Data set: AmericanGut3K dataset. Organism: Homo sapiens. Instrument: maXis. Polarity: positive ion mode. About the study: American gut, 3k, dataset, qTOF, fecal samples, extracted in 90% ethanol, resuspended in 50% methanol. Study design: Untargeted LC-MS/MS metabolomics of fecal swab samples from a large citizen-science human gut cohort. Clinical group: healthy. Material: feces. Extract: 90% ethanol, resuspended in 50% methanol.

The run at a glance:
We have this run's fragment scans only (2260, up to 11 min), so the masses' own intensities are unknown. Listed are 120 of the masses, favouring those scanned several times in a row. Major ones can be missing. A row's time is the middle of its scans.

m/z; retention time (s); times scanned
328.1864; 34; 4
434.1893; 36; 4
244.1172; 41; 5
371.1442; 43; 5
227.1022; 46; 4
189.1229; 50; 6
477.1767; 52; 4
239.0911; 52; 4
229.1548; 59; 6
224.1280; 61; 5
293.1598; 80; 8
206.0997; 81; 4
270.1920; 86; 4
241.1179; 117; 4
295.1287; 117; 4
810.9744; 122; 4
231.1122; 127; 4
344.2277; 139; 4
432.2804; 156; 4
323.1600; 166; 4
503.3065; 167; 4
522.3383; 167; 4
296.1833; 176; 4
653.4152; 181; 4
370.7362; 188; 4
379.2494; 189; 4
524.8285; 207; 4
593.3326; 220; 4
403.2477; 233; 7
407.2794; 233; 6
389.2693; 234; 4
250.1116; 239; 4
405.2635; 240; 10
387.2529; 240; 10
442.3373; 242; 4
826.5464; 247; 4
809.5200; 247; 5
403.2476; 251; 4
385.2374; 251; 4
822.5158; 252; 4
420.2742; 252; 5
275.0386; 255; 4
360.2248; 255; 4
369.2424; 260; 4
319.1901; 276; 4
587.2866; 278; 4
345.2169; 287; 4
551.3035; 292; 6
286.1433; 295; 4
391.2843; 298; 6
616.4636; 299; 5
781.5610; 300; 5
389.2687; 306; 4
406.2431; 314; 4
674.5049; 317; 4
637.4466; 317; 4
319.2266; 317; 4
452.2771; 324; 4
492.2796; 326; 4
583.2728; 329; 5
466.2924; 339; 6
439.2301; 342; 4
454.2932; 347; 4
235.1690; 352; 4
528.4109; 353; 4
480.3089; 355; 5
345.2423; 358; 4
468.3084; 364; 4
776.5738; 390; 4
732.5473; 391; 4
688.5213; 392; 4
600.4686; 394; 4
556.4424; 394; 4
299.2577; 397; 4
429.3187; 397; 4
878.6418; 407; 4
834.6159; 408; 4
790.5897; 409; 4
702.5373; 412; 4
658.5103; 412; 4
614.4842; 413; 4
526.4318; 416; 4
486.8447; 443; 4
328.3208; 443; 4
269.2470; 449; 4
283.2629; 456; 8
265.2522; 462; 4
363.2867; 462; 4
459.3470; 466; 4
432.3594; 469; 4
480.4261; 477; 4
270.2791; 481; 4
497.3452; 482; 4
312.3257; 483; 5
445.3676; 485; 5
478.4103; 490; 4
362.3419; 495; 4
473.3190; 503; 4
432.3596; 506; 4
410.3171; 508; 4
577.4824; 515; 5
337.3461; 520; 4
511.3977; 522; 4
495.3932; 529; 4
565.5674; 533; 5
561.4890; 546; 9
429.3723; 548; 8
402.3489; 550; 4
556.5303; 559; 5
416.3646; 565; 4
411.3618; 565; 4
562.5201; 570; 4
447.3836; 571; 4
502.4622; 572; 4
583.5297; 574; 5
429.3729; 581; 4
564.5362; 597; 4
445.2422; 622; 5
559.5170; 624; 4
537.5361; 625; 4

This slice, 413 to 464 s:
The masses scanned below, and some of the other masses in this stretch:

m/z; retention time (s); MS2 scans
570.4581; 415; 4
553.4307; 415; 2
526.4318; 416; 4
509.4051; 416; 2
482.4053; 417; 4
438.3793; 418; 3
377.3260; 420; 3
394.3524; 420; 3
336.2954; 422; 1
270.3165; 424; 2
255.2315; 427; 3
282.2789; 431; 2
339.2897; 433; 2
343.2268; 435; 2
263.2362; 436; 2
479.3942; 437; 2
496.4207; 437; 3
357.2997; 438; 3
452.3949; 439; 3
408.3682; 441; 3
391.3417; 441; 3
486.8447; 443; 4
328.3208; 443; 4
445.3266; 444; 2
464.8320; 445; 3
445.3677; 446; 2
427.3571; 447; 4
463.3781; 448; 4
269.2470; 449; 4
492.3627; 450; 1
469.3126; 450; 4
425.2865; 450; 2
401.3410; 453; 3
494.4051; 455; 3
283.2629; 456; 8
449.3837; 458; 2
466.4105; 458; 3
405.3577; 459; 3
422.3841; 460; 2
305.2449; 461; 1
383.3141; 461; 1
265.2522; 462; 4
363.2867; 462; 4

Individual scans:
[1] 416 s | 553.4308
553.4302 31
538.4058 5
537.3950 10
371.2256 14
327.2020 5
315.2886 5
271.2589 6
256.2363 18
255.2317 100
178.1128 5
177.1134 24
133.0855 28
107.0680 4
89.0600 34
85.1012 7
Likely formula C29H60O9 ([M+H]+, ion C29H61O9+). Class: Organooxygen compounds.
Fragment ions: 553.4302 = precursor | 371.2256 = C16H35O9+ loss of C13H26 | 327.2020 = C14H31O8+ | 315.2886 = C19H39O3+ | 255.2317 = C16H31O2+ | 133.0855 = C6H13O3+ | 89.0600 = C4H9O2+ | 85.1012 = C6H13+
Possible structures for C29H60O9 [M+H]+ (probability): 0.42 CCCCCCCCCCCCCOCCOCCOCCOCCOCCOCCOCCOCCO | 0.58 not listed

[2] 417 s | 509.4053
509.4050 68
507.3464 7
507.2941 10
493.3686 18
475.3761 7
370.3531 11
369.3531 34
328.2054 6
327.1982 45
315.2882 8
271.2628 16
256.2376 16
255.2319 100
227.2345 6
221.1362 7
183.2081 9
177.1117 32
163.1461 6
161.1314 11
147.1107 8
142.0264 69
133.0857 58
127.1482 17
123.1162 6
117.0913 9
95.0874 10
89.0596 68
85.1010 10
Ion formula probably C27H57O8+. A better scan would help confirm this.
Fragment ions: 509.4050 = precursor | 315.2882 = C19H39O3+ loss of C8H18O5 | 271.2628 = C17H35O2+ | 255.2319 = C16H31O2+ | 161.1314 = C12H17+ | 142.0264 = C6H6O4+• | 127.1482 = C9H19+ | 123.1162 = C9H15+ | 117.0913 = C6H13O2+ | 85.1010 = C6H13+
Possible structures for C27H56O8 [M+H]+ (probability): 0.05 CCCCCCCCCCCCCOCCOCCOCCOCCOCCOCCOCCO | 0.03 CCCCCCCC(CCCCC)OCCOCCOCCOCCOCCOCCOCCO | 0.03 CCCCC(CCCC)(CCCC)OCCOCCOCCOCCOCCOCCOCCO | 0.03 CC(C)CCCCCCCCCCOCCOCCOCCOCCOCCOCCOCCO | 0.03 CCCCCCCCC(CCCC)OCCOCCOCCOCCOCCOCCOCCO | 0.83 not listed

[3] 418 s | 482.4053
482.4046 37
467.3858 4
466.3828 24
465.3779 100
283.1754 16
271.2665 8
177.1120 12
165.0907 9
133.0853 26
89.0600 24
Likely formula C25H52O7 ([M+NH4]+, ion C25H56NO7+).
Fragment ions: 482.4046 = precursor | 465.3779 = C25H53O7+ loss of NH3 | 283.1754 = C12H27O7+ loss of C13H29N | 165.0907 = C10H13O2+
Possible structures for C25H52O7 [M+NH4]+ (probability): 0.33 CCCCCCCCCCCCCOCCOCCOCCOCCOCCOCCO | 0.15 CC(C)CCCCCCCCCCOCCOCCOCCOCCOCCOCCO | 0.52 not listed

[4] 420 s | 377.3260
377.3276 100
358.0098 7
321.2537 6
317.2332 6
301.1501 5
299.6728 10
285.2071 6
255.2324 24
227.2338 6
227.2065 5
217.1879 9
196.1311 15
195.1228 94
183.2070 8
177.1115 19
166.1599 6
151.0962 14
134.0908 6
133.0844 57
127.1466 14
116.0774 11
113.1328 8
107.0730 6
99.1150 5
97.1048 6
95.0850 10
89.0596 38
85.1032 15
[M+H]+ of C21H44O5; a weak lead is 2-[2-[2-(2-tridecoxyethoxy)ethoxy]ethoxy]ethanol, CCCCCCCCCCCCCOCCOCCOCCOCCO or something close to it. A better scan would help confirm this.
Fragment ions: 377.3276 = precursor | 195.1228 = C8H19O5+ loss of C13H26 | 151.0962 = C6H15O4+ | 113.1328 = C8H17+ | 95.0850 = C7H11+

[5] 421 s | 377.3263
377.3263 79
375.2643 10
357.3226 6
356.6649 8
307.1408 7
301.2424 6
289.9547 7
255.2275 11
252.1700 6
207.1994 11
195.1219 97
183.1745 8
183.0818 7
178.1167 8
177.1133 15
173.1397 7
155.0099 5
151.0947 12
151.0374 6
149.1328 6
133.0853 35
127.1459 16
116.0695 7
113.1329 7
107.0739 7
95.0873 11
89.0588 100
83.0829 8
Likely formula C21H44O5 ([M+H]+, ion C21H45O5+).
Fragment ions: 377.3263 = precursor | 195.1219 = C8H19O5+ loss of C13H26 | 183.1745 = C12H23O+ | 149.1328 = C11H17+ | 113.1329 = C8H17+
Possible structures for C21H44O5 [M+H]+ (probability): 0.38 2-[2-[2-(2-tridecoxyethoxy)ethoxy]ethoxy]ethanol, CCCCCCCCCCCCCOCCOCCOCCOCCO | 0.05 2-[2-[2-(2-tridecan-6-yloxyethoxy)ethoxy]ethoxy]ethanol, CCCCCCCC(CCCCC)OCCOCCOCCOCCO | 0.05 2-[2-[2-(2-tridecan-7-yloxyethoxy)ethoxy]ethoxy]ethanol, CCCCCCC(CCCCCC)OCCOCCOCCOCCO | 0.04 2-[2-[2-(2-tridecan-5-yloxyethoxy)ethoxy]ethoxy]ethanol, CCCCCCCCC(CCCC)OCCOCCOCCOCCO | 0.48 not listed

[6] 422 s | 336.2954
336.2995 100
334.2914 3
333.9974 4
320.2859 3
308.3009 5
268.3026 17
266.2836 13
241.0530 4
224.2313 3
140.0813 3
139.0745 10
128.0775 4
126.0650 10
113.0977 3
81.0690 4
Precursor loses CO to 308.3009. Small ions: 81.0690 C6H9+.

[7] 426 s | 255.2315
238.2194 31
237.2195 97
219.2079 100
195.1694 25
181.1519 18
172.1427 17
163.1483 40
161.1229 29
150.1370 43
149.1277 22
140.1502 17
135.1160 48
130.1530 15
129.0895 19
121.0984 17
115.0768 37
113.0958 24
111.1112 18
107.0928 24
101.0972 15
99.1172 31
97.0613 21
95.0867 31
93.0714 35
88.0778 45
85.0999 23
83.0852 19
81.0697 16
The ion is C16H31O2+.

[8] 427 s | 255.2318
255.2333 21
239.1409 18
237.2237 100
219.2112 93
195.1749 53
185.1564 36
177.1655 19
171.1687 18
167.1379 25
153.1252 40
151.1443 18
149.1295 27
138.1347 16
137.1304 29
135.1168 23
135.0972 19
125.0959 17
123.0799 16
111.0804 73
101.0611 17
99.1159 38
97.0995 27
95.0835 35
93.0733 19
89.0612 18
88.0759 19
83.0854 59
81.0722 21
The ion is C16H31O2+.

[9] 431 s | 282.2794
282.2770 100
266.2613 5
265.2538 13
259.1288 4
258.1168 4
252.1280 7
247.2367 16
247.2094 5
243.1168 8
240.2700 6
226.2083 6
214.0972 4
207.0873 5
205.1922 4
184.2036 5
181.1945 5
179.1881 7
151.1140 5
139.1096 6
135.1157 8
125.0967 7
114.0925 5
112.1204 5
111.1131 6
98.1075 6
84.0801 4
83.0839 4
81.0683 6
Ion formula probably C18H36NO+.

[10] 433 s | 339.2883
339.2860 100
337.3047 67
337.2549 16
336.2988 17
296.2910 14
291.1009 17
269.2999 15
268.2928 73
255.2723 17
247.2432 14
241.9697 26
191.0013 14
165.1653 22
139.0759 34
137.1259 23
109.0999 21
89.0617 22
The ion is C21H39O3+. A better scan would help confirm this.

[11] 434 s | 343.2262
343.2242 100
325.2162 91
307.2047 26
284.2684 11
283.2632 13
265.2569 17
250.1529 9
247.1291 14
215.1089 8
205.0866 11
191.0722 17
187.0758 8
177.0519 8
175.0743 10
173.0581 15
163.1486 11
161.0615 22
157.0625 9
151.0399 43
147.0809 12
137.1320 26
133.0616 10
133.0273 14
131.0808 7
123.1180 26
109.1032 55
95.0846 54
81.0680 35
Precursor loses H2O to 325.2162, 2 H2O to 307.2047. Small ions: 137.1320 C10H17+, 131.0808 C5H11N2O2+, 95.0846 C7H11+.

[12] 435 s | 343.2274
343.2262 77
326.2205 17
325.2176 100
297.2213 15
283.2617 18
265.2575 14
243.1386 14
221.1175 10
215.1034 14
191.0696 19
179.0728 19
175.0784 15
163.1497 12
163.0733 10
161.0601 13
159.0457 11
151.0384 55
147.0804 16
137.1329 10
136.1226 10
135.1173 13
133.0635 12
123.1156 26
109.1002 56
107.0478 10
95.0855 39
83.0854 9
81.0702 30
[M+H]+ of C22H30O3; probably C=CCC=CCC=CCCCCCCCc1cccc(O)c1C(=O)O or a near isomer.
Fragment ions: 343.2262 = precursor | 297.2213 = C21H29O+ loss of CH2O2 | 243.1386 = C16H19O2+ loss of C6H12O | 221.1175 = C13H17O3+ loss of C9H14 | 191.0696 = C11H11O3+ loss of C11H20 | 161.0601 = C10H9O2+ loss of C12H22O | 151.0384 = C8H7O3+ loss of C14H24 | 147.0804 = C10H11O+ loss of C12H20O2 | 137.1329 = C10H17+ | 135.1173 = C10H15+ | 133.0635 = C9H9O+ | 123.1156 = C9H15+ | 109.1002 = C8H13+ | 95.0855 = C7H11+ | 83.0854 = C6H11+ | 81.0702 = C6H9+

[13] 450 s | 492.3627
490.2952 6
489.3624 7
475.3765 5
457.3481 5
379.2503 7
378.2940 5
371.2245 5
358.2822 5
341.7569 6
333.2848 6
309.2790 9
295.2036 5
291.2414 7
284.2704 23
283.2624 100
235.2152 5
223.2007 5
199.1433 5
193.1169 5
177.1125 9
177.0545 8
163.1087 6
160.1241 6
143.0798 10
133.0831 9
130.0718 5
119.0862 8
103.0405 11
Ion formula probably C26H51O8+. The selected precursor is its M+1 isotope peak.

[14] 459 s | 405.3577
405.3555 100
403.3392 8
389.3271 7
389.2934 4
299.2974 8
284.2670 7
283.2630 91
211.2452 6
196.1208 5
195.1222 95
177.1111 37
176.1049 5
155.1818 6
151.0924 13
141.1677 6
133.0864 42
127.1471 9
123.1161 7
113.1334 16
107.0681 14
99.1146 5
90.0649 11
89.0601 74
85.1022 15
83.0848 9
[M+H]+ of C23H48O5; a weak lead is 2-[2-[2-(2-pentadecoxyethoxy)ethoxy]ethoxy]ethanol, CCCCCCCCCCCCCCCOCCOCCOCCOCCO or something close to it.
Fragment ions: 405.3555 = precursor | 389.3271 = C22H45O5+ loss of CH4 | 195.1222 = C8H19O5+ | 127.1471 = C9H19+ | 123.1161 = C9H15+ | 83.0848 = C6H11+

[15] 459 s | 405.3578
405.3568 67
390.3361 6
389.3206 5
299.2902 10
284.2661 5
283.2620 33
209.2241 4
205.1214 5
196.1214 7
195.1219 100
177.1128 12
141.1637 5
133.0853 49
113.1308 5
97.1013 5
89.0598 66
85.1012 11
[M+H]+ of C23H48O5; a weak lead is 2-[2-[2-(2-pentadecoxyethoxy)ethoxy]ethoxy]ethanol, CCCCCCCCCCCCCCCOCCOCCOCCOCCO or something close to it. Class: Organooxygen compounds.
Fragment ions: 405.3568 = precursor | 195.1219 = C8H19O5+ | 141.1637 = C10H21+ | 97.1013 = C7H13+ | 85.1012 = C6H13+

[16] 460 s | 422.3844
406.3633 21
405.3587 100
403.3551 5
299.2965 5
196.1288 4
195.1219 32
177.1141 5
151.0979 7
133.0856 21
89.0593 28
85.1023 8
Appears at about the same time as scan 14, and the two masses fit one molecule, C23H48O5, as [M+H]+ there and [M+NH4]+ here. So this ion is probably C23H52NO5+.

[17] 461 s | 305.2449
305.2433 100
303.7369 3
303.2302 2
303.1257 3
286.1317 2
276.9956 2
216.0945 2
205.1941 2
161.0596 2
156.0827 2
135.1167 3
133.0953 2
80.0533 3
The ion is C18H34NaO2+. This ion alone may not settle the call.

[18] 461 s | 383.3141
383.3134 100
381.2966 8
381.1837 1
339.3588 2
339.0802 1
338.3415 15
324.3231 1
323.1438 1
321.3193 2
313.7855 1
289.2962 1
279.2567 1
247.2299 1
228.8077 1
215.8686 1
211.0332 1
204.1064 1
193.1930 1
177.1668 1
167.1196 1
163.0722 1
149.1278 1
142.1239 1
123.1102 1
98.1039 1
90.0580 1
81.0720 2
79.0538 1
Ion formula probably C21H44NaO4+. This ion alone may not settle the call.

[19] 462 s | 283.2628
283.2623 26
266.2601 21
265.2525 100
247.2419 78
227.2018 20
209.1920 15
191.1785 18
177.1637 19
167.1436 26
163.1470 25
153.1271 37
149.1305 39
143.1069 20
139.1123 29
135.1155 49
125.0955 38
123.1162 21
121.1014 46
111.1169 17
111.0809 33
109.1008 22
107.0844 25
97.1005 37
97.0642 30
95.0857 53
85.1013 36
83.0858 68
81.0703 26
The ion is C18H35O2+.
Fragment ions: 283.2623 = precursor | 265.2525 = C18H33O+ loss of H2O | 247.2419 = C18H31+ loss of 2 H2O | 167.1436 = C11H19O+ loss of C7H16O | 153.1271 = C10H17O+ loss of C8H18O | 143.1069 = C8H15O2+ loss of C10H20 | 139.1123 = C9H15O+ loss of C9H20O | 125.0955 = C8H13O+ loss of C10H22O | 123.1162 = C9H15+ loss of C9H20O2 | 121.1014 = C9H13+ | 111.1169 = C8H15+ loss of C10H20O2 | 111.0809 = C7H11O+ loss of C11H24O | 109.1008 = C8H13+ loss of C10H22O2 | 107.0844 = C8H11+ | 97.1005 = C7H13+ loss of C11H22O2 | 97.0642 = C6H9O+ loss of C12H26O | 95.0857 = C7H11+ loss of C11H24O2 | 85.1013 = C6H13+ loss of C12H22O2 | 83.0858 = C6H11+ | 81.0703 = C6H9+

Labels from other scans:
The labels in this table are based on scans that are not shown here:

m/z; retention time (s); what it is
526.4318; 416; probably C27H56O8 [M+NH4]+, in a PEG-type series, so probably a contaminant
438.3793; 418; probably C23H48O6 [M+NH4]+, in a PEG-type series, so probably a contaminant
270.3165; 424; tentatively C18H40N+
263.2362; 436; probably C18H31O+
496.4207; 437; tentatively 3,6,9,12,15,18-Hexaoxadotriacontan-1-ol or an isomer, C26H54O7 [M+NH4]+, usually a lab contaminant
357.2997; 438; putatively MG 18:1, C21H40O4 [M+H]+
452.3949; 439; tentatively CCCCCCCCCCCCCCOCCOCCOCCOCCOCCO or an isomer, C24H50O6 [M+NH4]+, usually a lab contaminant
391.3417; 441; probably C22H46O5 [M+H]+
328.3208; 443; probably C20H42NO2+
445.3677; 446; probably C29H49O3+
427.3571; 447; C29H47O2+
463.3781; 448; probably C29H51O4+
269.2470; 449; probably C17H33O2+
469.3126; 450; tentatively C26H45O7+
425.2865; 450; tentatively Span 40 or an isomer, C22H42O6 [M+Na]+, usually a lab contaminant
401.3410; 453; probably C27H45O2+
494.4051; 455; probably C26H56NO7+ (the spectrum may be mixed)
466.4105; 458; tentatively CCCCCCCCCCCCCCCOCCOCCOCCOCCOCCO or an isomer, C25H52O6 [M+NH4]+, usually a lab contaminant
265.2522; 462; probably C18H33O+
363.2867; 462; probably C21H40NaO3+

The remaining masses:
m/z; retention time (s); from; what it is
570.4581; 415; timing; probably [M+NH4]+ of the molecule that gives 553.4307 (C29H60O9), in a PEG-type series, so probably a contaminant
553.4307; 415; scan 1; probably C29H60O9 [M+H]+, in a PEG-type series, so probably a contaminant
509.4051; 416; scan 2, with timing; probably [M+H]+ of the molecule that gives 526.4318 (C27H56O8), in a PEG-type series, so probably a contaminant
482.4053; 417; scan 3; probably C25H52O7 [M+NH4]+, in a PEG-type series, so probably a contaminant
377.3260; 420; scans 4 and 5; tentatively 2-[2-[2-(2-tridecoxyethoxy)ethoxy]ethoxy]ethanol or an isomer, C21H44O5 [M+H]+, usually a lab contaminant
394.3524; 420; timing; probably [M+NH4]+ of the molecule that gives 377.3260 (C21H44O5), usually a lab contaminant
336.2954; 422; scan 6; not assigned
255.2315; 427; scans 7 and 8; probably C16H31O2+
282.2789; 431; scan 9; tentatively C18H36NO+
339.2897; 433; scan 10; probably C21H39O3+
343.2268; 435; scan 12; likely C=CCC=CCC=CCCCCCCCc1cccc(O)c1C(=O)O or an isomer, C22H30O3 [M+H]+
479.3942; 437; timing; probably [M+H]+ of the molecule that gives 496.4207 (tentatively 3,6,9,12,15,18-Hexaoxadotriacontan-1-ol or an isomer), usually a lab contaminant
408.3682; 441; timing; probably [M+NH4]+ of the molecule that gives 391.3417 (C22H46O5)
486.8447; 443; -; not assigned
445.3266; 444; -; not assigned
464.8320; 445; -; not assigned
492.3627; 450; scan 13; perhaps an isotope peak of C26H51O8+
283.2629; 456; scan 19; C18H35O2+
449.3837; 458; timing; probably [M+H]+ of the molecule that gives 466.4105 (tentatively CCCCCCCCCCCCCCCOCCOCCOCCOCCOCCO or an isomer), usually a lab contaminant
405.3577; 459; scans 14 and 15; tentatively 2-[2-[2-(2-pentadecoxyethoxy)ethoxy]ethoxy]ethanol or an isomer, C23H48O5 [M+H]+, usually a lab contaminant
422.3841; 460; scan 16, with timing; probably [M+NH4]+ of the molecule that gives 405.3577 (C23H48O5), usually a lab contaminant
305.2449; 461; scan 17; probably C18H34NaO2+
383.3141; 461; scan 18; tentatively C21H44NaO4+

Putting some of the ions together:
- At 415 s, 2 masses probably come from one molecule, C29H60O9, in a PEG-type series, so probably a contaminant: 553.4307 [M+H]+ and 570.4581 [M+NH4]+.
- At 416 s, 2 masses probably come from one molecule, C27H56O8, in a PEG-type series, so probably a contaminant: 526.4318 [M+NH4]+ and 509.4051 [M+H]+.
- At 420 s, 2 masses probably come from one molecule, tentatively 2-[2-[2-(2-tridecoxyethoxy)ethoxy]ethoxy]ethanol or an isomer (C21H44O5), usually a lab contaminant: 377.3260 [M+H]+ and 394.3524 [M+NH4]+.
- At 437 s, 2 masses probably come from one molecule, tentatively 3,6,9,12,15,18-Hexaoxadotriacontan-1-ol or an isomer (C26H54O7), usually a lab contaminant: 496.4207 [M+NH4]+ and 479.3942 [M+H]+.
- At 441 s, 2 masses probably come from one molecule, C22H46O5: 391.3417 [M+H]+ and 408.3682 [M+NH4]+.
- At 458 s, 2 masses probably come from one molecule, tentatively CCCCCCCCCCCCCCCOCCOCCOCCOCCOCCO or an isomer (C25H52O6), usually a lab contaminant: 466.4105 [M+NH4]+ and 449.3837 [M+H]+.
- At 459 s, 2 masses probably come from one molecule, tentatively 2-[2-[2-(2-pentadecoxyethoxy)ethoxy]ethoxy]ethanol or an isomer (C23H48O5), usually a lab contaminant: 405.3577 [M+H]+ and 422.3841 [M+NH4]+.